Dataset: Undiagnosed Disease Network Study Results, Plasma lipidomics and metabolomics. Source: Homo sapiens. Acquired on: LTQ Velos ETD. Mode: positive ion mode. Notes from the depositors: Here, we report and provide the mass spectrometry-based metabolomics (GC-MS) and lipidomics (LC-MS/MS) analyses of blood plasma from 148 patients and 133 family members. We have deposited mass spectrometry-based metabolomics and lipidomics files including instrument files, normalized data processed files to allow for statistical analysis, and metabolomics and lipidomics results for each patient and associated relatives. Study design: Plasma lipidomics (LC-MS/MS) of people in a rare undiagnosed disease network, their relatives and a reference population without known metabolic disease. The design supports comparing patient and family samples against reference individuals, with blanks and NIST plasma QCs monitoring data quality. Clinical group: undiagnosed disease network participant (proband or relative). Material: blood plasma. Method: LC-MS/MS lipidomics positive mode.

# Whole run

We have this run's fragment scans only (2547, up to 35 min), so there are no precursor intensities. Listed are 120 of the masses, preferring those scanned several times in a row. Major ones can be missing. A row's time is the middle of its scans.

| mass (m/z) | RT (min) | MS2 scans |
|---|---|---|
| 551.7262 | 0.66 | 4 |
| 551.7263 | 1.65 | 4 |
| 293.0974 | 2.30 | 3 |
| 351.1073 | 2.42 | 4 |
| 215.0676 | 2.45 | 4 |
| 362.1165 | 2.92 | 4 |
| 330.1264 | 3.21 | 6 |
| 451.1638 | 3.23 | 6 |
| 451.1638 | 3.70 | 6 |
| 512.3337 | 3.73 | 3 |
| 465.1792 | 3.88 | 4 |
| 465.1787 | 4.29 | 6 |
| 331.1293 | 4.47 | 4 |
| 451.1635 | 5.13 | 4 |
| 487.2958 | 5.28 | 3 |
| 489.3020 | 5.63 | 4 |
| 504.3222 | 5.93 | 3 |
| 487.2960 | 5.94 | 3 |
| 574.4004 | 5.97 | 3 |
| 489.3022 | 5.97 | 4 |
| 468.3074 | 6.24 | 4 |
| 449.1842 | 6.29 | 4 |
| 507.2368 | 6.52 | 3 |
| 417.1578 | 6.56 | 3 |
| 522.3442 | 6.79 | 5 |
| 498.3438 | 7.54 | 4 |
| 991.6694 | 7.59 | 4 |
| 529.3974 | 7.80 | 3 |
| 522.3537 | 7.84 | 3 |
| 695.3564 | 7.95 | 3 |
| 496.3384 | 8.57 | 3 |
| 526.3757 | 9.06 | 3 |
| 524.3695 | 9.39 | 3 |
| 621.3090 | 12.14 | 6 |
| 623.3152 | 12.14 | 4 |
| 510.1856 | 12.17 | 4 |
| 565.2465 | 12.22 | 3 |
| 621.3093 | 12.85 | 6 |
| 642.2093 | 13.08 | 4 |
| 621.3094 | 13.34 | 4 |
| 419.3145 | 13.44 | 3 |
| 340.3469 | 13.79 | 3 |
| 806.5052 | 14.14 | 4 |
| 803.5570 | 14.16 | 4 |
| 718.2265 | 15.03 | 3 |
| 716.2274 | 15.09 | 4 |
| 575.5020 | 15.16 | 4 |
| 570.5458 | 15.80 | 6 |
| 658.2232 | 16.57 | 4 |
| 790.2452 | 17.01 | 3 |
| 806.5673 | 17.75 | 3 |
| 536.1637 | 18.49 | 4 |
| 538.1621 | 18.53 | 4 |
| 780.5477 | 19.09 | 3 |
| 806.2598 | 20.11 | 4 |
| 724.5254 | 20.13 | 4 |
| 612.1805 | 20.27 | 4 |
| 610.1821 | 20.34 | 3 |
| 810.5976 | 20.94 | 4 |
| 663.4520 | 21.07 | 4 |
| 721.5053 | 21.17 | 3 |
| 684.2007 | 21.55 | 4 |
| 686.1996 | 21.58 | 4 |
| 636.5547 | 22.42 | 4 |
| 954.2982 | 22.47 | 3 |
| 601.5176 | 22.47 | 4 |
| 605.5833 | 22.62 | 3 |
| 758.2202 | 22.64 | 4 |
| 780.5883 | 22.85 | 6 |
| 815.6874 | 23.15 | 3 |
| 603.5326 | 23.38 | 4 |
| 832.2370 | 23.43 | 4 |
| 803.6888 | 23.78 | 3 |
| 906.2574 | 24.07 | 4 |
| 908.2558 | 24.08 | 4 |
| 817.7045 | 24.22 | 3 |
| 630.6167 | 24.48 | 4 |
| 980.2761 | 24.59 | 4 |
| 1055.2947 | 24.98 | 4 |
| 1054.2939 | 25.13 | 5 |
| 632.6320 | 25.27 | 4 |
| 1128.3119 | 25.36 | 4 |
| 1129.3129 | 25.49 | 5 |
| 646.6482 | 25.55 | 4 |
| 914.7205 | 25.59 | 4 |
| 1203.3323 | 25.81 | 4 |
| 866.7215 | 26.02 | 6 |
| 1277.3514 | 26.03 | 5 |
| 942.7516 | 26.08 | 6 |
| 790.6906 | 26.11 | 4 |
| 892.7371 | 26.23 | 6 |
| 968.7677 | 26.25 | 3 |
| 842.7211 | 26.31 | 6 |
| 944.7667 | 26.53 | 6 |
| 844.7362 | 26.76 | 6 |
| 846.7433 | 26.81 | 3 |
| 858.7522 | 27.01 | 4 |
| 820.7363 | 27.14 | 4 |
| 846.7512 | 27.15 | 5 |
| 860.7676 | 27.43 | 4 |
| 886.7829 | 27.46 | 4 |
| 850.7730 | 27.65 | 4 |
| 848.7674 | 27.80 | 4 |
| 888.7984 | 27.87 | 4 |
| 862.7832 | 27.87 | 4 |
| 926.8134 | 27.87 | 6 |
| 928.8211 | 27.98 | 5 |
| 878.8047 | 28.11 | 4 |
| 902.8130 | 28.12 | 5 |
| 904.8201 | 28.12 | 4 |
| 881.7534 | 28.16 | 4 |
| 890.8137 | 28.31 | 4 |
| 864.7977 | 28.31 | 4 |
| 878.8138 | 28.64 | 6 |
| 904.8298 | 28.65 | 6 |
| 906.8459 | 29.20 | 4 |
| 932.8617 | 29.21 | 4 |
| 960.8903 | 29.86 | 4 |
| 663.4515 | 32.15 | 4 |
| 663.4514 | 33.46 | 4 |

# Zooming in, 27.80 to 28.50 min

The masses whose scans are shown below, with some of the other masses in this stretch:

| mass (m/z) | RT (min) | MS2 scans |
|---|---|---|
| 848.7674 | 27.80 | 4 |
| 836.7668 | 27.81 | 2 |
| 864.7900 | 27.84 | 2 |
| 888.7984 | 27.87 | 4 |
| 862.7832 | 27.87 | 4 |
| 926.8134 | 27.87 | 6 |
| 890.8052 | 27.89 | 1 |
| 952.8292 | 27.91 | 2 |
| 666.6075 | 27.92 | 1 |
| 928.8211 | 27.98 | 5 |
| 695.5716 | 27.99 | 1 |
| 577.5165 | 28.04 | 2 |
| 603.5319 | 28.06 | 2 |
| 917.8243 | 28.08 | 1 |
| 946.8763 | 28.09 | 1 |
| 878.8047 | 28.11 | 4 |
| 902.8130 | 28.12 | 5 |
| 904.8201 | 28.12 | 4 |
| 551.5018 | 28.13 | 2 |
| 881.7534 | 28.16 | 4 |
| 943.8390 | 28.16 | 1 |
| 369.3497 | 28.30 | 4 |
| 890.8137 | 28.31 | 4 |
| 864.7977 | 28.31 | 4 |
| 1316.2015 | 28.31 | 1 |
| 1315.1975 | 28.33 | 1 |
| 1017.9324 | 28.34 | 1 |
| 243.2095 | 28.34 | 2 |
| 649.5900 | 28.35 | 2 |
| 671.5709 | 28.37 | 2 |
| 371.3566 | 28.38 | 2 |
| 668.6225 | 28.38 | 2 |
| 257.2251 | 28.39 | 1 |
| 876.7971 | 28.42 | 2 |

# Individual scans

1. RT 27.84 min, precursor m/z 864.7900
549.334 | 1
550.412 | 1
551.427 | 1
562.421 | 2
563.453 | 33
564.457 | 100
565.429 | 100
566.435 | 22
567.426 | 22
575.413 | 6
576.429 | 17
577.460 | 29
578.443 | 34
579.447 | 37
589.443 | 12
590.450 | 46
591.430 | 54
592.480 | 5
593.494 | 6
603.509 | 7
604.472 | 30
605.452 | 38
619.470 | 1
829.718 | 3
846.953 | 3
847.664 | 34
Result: Ion formula probably C54H104NO6+. What was isolated is the M+2 isotope of that ion.

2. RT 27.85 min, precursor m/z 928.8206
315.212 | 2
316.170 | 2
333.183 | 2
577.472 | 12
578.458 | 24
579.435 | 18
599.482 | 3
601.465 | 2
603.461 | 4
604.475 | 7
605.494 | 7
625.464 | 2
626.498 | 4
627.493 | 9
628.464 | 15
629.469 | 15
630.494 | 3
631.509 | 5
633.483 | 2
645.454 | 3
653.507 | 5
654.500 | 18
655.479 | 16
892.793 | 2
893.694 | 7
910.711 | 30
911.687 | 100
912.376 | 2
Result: Composition C59H108NO6+; not identified further. What was isolated is the M+2 isotope of that ion.

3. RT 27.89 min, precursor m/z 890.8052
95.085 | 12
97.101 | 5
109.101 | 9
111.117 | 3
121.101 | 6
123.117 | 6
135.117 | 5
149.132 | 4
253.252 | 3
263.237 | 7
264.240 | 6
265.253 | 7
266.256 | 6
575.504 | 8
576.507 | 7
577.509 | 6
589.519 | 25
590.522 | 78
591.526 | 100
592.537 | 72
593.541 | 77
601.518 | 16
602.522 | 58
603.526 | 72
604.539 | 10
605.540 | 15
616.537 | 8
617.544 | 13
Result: Ion formula probably C56H106NO6+. What was isolated is the M+2 isotope of that ion.

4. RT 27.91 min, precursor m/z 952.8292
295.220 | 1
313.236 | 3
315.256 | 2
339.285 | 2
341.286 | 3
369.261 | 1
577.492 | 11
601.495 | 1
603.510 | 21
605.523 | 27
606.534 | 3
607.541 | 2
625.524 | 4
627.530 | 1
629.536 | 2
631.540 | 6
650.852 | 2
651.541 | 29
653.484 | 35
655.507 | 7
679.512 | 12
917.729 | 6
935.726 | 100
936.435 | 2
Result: Composition C61H110NO6+; not identified further. Some main peaks are unassigned, so the spectrum may be mixed.

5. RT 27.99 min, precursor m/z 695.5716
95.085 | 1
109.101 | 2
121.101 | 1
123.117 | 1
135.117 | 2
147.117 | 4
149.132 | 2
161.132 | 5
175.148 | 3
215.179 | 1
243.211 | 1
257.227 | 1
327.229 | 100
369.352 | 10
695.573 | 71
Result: Likely the lipid CE 20:4 (C47H76O2, [M+Na]+).
Peaks:
- m/z 695.573 precursor
- m/z 369.352 C27H45+
- m/z 327.229 C20H32NaO2+
- m/z 161.132 C12H17+
- m/z 147.117 C11H15+

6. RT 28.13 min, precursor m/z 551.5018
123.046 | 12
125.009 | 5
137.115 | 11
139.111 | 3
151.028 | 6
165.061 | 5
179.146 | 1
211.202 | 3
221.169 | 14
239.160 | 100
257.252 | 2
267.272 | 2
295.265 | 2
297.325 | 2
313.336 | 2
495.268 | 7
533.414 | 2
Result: Composition C35H67O4+; not identified further. A better scan would help confirm this.

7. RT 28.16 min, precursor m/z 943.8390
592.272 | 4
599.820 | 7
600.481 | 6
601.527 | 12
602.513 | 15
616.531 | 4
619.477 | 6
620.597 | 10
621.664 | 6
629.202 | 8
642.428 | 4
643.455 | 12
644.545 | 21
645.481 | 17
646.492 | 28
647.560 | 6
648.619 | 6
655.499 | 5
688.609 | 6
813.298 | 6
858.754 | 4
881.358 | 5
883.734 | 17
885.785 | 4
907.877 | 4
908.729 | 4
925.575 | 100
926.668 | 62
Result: Ion formula probably C59H111N2O6+. This ion alone may not settle the call. Some main peaks are unassigned, so the spectrum may be mixed.

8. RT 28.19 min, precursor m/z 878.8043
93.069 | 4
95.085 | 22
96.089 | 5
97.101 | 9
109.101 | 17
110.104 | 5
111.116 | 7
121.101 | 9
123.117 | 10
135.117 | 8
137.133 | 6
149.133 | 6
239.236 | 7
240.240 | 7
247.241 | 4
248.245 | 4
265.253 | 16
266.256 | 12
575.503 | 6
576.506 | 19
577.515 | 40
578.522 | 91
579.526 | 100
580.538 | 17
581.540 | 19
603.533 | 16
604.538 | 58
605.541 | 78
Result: Ion formula probably C55H106NO6+. What was isolated is the M+2 isotope of that ion.

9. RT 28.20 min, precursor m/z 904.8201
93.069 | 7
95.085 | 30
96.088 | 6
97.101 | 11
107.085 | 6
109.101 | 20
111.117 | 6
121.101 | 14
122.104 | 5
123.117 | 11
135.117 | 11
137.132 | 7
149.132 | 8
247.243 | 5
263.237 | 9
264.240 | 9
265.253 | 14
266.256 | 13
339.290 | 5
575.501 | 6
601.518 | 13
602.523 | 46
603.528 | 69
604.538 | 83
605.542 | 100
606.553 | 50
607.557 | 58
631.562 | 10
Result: Composition C57H108NO6+; not identified further. What was isolated is the M+2 isotope of that ion.

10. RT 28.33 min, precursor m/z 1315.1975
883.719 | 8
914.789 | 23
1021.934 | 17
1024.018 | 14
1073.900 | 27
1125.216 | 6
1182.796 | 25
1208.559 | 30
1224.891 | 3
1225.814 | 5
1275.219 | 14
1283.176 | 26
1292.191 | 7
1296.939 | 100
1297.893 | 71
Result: Ion formula probably C90H156NO4+. This ion alone may not settle the call.

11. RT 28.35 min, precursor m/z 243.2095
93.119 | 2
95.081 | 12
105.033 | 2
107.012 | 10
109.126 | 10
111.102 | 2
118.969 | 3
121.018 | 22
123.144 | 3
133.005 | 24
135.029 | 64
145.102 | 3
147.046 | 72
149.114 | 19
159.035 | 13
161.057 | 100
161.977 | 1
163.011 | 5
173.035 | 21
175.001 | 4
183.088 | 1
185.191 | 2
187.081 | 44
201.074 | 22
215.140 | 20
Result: Composition C18H27+; not identified further. A better scan would help confirm this. Some main peaks are unassigned, so the spectrum may be mixed.

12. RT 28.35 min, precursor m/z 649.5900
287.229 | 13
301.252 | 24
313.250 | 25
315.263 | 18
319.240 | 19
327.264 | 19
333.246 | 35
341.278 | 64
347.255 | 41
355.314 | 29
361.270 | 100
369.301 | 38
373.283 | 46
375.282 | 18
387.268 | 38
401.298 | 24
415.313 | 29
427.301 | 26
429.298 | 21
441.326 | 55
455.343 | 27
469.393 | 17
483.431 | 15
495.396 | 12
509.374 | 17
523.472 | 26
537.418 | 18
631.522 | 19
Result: Ion formula probably C45H77O2+. A better scan would help confirm this. Some main peaks are unassigned, so the spectrum may be mixed.

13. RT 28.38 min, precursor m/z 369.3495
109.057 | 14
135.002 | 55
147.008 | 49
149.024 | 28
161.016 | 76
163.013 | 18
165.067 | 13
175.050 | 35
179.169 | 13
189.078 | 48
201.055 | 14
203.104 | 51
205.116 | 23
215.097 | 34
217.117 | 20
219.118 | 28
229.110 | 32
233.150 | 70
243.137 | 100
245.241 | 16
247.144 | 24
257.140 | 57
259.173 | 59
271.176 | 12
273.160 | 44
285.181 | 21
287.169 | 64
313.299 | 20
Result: Composition C27H45+; not identified further. A better scan would help confirm this. Some main peaks are unassigned, so the spectrum may be mixed.

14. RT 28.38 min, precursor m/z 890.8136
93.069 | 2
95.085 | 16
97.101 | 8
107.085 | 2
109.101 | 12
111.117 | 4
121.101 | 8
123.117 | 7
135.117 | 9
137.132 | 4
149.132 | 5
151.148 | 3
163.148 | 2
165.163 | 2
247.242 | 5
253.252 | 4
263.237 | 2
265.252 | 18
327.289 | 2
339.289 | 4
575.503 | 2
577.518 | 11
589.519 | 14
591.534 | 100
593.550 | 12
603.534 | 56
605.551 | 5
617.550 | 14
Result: Level 3: TG 53:2 | C56H104O6 | [M+NH4]+.
Peaks:
- m/z 617.550 C40H73O4+
- m/z 605.551 C39H73O4+
- m/z 603.534 C39H71O4+
- m/z 593.550 C38H73O4+
- m/z 591.534 C38H71O4+
- m/z 589.519 C38H69O4+
- m/z 577.518 C37H69O4+
- m/z 265.252 C18H33O+
- m/z 253.252 C17H33O+
- m/z 247.242 C18H31+
- m/z 149.132 C11H17+
- m/z 135.117 C10H15+
- m/z 123.117 C9H15+
- m/z 121.101 C9H13+
- m/z 111.117 C8H15+
- m/z 109.101 C8H13+
- m/z 97.101 C7H13+
- m/z 95.085 C7H11+

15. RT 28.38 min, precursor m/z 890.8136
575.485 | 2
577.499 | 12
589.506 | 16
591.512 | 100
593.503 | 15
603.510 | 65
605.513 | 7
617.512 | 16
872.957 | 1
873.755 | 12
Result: Composition C56H108NO6+; not identified further. Some main peaks are unassigned, so the spectrum may be mixed.

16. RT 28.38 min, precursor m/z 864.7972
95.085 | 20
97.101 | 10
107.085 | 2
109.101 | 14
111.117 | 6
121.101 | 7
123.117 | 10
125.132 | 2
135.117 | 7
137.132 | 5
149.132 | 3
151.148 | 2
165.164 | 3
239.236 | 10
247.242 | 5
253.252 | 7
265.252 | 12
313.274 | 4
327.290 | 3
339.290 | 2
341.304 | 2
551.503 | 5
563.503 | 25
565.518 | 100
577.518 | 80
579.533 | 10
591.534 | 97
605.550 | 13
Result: triacylglycerol; TG 51:1; C54H102O6; [M+NH4]+.
Peaks:
- m/z 605.550 C39H73O4+
- m/z 591.534 C38H71O4+
- m/z 579.533 C37H71O4+
- m/z 577.518 C37H69O4+
- m/z 565.518 C36H69O4+
- m/z 563.503 C36H67O4+
- m/z 551.503 C35H67O4+
- m/z 265.252 C18H33O+
- m/z 253.252 C17H33O+
- m/z 247.242 C18H31+
- m/z 239.236 C16H31O+
- m/z 137.132 C10H17+
- m/z 135.117 C10H15+
- m/z 123.117 C9H15+
- m/z 121.101 C9H13+
- m/z 111.117 C8H15+
- m/z 109.101 C8H13+
- m/z 97.101 C7H13+
- m/z 95.085 C7H11+

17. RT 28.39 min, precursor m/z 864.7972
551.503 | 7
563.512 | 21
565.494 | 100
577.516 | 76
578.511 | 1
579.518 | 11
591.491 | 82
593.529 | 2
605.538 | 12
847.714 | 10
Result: Composition C54H106NO6+; not identified further. Some main peaks are unassigned, so the spectrum may be mixed.

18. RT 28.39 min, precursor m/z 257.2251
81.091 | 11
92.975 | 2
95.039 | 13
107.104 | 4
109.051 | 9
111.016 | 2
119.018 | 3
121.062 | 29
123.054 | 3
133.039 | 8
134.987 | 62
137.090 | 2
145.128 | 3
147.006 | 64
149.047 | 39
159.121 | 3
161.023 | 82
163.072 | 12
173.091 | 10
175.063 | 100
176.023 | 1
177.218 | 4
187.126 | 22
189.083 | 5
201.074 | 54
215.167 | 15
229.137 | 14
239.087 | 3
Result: Ion formula probably C19H29+. A better scan would help confirm this. Some main peaks are unassigned, so the spectrum may be mixed.

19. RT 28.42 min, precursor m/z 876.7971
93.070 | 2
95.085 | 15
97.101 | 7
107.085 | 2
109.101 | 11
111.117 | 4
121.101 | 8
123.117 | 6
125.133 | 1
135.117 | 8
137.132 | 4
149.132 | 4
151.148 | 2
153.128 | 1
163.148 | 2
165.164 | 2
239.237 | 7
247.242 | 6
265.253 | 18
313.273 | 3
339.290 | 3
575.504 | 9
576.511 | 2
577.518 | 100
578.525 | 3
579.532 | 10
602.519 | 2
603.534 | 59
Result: Level 3: TG 52:2 | C55H102O6 | [M+NH4]+.
Peaks:
- m/z 603.534 C39H71O4+
- m/z 579.532 C37H71O4+
- m/z 577.518 C37H69O4+
- m/z 575.504 C37H67O4+
- m/z 265.253 C18H33O+
- m/z 247.242 C18H31+
- m/z 239.237 C16H31O+
- m/z 149.132 C11H17+
- m/z 135.117 C10H15+
- m/z 123.117 C9H15+
- m/z 121.101 C9H13+
- m/z 111.117 C8H15+
- m/z 109.101 C8H13+
- m/z 97.101 C7H13+
- m/z 95.085 C7H11+

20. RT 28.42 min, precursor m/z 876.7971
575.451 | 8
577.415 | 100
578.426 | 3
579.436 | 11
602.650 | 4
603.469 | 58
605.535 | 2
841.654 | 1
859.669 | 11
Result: Ion formula probably C55H106NO6+. Some main peaks are unassigned, so the spectrum may be mixed.

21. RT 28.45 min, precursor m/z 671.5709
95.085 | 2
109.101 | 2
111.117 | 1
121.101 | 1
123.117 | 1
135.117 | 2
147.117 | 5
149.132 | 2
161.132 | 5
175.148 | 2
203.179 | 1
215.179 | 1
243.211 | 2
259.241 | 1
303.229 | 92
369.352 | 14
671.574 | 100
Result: [M+Na]+ of C45H76O2. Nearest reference: CE 18:2; the fit is partial.
Peaks:
- m/z 671.574 precursor
- m/z 369.352 C27H45+
- m/z 303.229 C18H32NaO2+
- m/z 259.241 C19H31+
- m/z 161.132 C12H17+
- m/z 121.101 C9H13+

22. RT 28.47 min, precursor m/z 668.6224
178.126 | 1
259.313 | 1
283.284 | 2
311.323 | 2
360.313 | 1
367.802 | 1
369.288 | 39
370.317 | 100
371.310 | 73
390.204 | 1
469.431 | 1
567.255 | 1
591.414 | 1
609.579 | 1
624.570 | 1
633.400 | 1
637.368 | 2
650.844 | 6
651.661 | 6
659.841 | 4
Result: Ion formula probably C45H80NO2+. What was isolated is the M+2 isotope of that ion.

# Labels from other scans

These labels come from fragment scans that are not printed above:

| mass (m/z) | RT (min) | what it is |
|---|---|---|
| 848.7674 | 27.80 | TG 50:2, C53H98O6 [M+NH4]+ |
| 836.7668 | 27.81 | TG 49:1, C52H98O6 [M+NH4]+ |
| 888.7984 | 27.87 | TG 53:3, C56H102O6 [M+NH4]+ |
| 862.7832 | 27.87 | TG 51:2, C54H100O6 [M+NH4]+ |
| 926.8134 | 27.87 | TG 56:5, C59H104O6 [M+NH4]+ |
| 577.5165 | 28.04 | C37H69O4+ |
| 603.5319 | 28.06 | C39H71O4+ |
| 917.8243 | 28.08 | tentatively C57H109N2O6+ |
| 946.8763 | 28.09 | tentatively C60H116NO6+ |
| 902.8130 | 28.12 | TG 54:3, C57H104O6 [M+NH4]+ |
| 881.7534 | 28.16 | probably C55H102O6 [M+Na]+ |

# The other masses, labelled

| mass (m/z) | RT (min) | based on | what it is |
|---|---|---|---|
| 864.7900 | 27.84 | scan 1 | perhaps an isotope peak of C54H104NO6+ |
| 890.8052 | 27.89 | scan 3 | perhaps an isotope peak of C56H106NO6+ |
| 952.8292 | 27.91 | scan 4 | probably C61H110NO6+ (the spectrum may be mixed) |
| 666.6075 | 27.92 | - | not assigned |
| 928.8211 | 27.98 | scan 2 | perhaps an isotope peak of C59H108NO6+ |
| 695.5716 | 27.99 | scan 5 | likely CE 20:4, C47H76O2 [M+Na]+ |
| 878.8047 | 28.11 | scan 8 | perhaps an isotope peak of C55H106NO6+ |
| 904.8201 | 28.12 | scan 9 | perhaps an isotope peak of C57H108NO6+ |
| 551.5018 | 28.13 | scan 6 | probably C35H67O4+ |
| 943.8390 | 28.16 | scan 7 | tentatively C59H111N2O6+ (the spectrum may be mixed) |
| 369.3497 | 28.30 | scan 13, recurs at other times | probably C27H45+ (the spectrum may be mixed) (perhaps background, or a peak's tail) |
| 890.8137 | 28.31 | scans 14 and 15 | TG 53:2, C56H104O6 [M+NH4]+ |
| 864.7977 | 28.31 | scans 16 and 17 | TG 51:1, C54H102O6 [M+NH4]+ |
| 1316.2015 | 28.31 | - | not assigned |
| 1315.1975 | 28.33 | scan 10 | tentatively C90H156NO4+ |
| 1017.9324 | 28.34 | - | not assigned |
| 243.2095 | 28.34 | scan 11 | probably C18H27+ (the spectrum may be mixed) |
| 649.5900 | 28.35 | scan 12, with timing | probably [M+H]+ of the molecule that gives 671.5709 (tentatively CE 18:2 or an isomer) |
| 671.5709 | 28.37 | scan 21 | tentatively CE 18:2 or an isomer, C45H76O2 [M+Na]+ |
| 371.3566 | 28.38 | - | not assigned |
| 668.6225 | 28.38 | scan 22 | perhaps an isotope peak of C45H80NO2+ |
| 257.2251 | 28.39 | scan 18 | tentatively C19H29+ (the spectrum may be mixed) |
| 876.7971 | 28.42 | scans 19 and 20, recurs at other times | TG 52:2, C55H102O6 [M+NH4]+ (perhaps background, or a peak's tail) |

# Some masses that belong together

- At 28.37 min, 2 masses probably come from one molecule, tentatively CE 18:2 or an isomer (C45H76O2): 671.5709 [M+Na]+ and 649.5900 [M+H]+.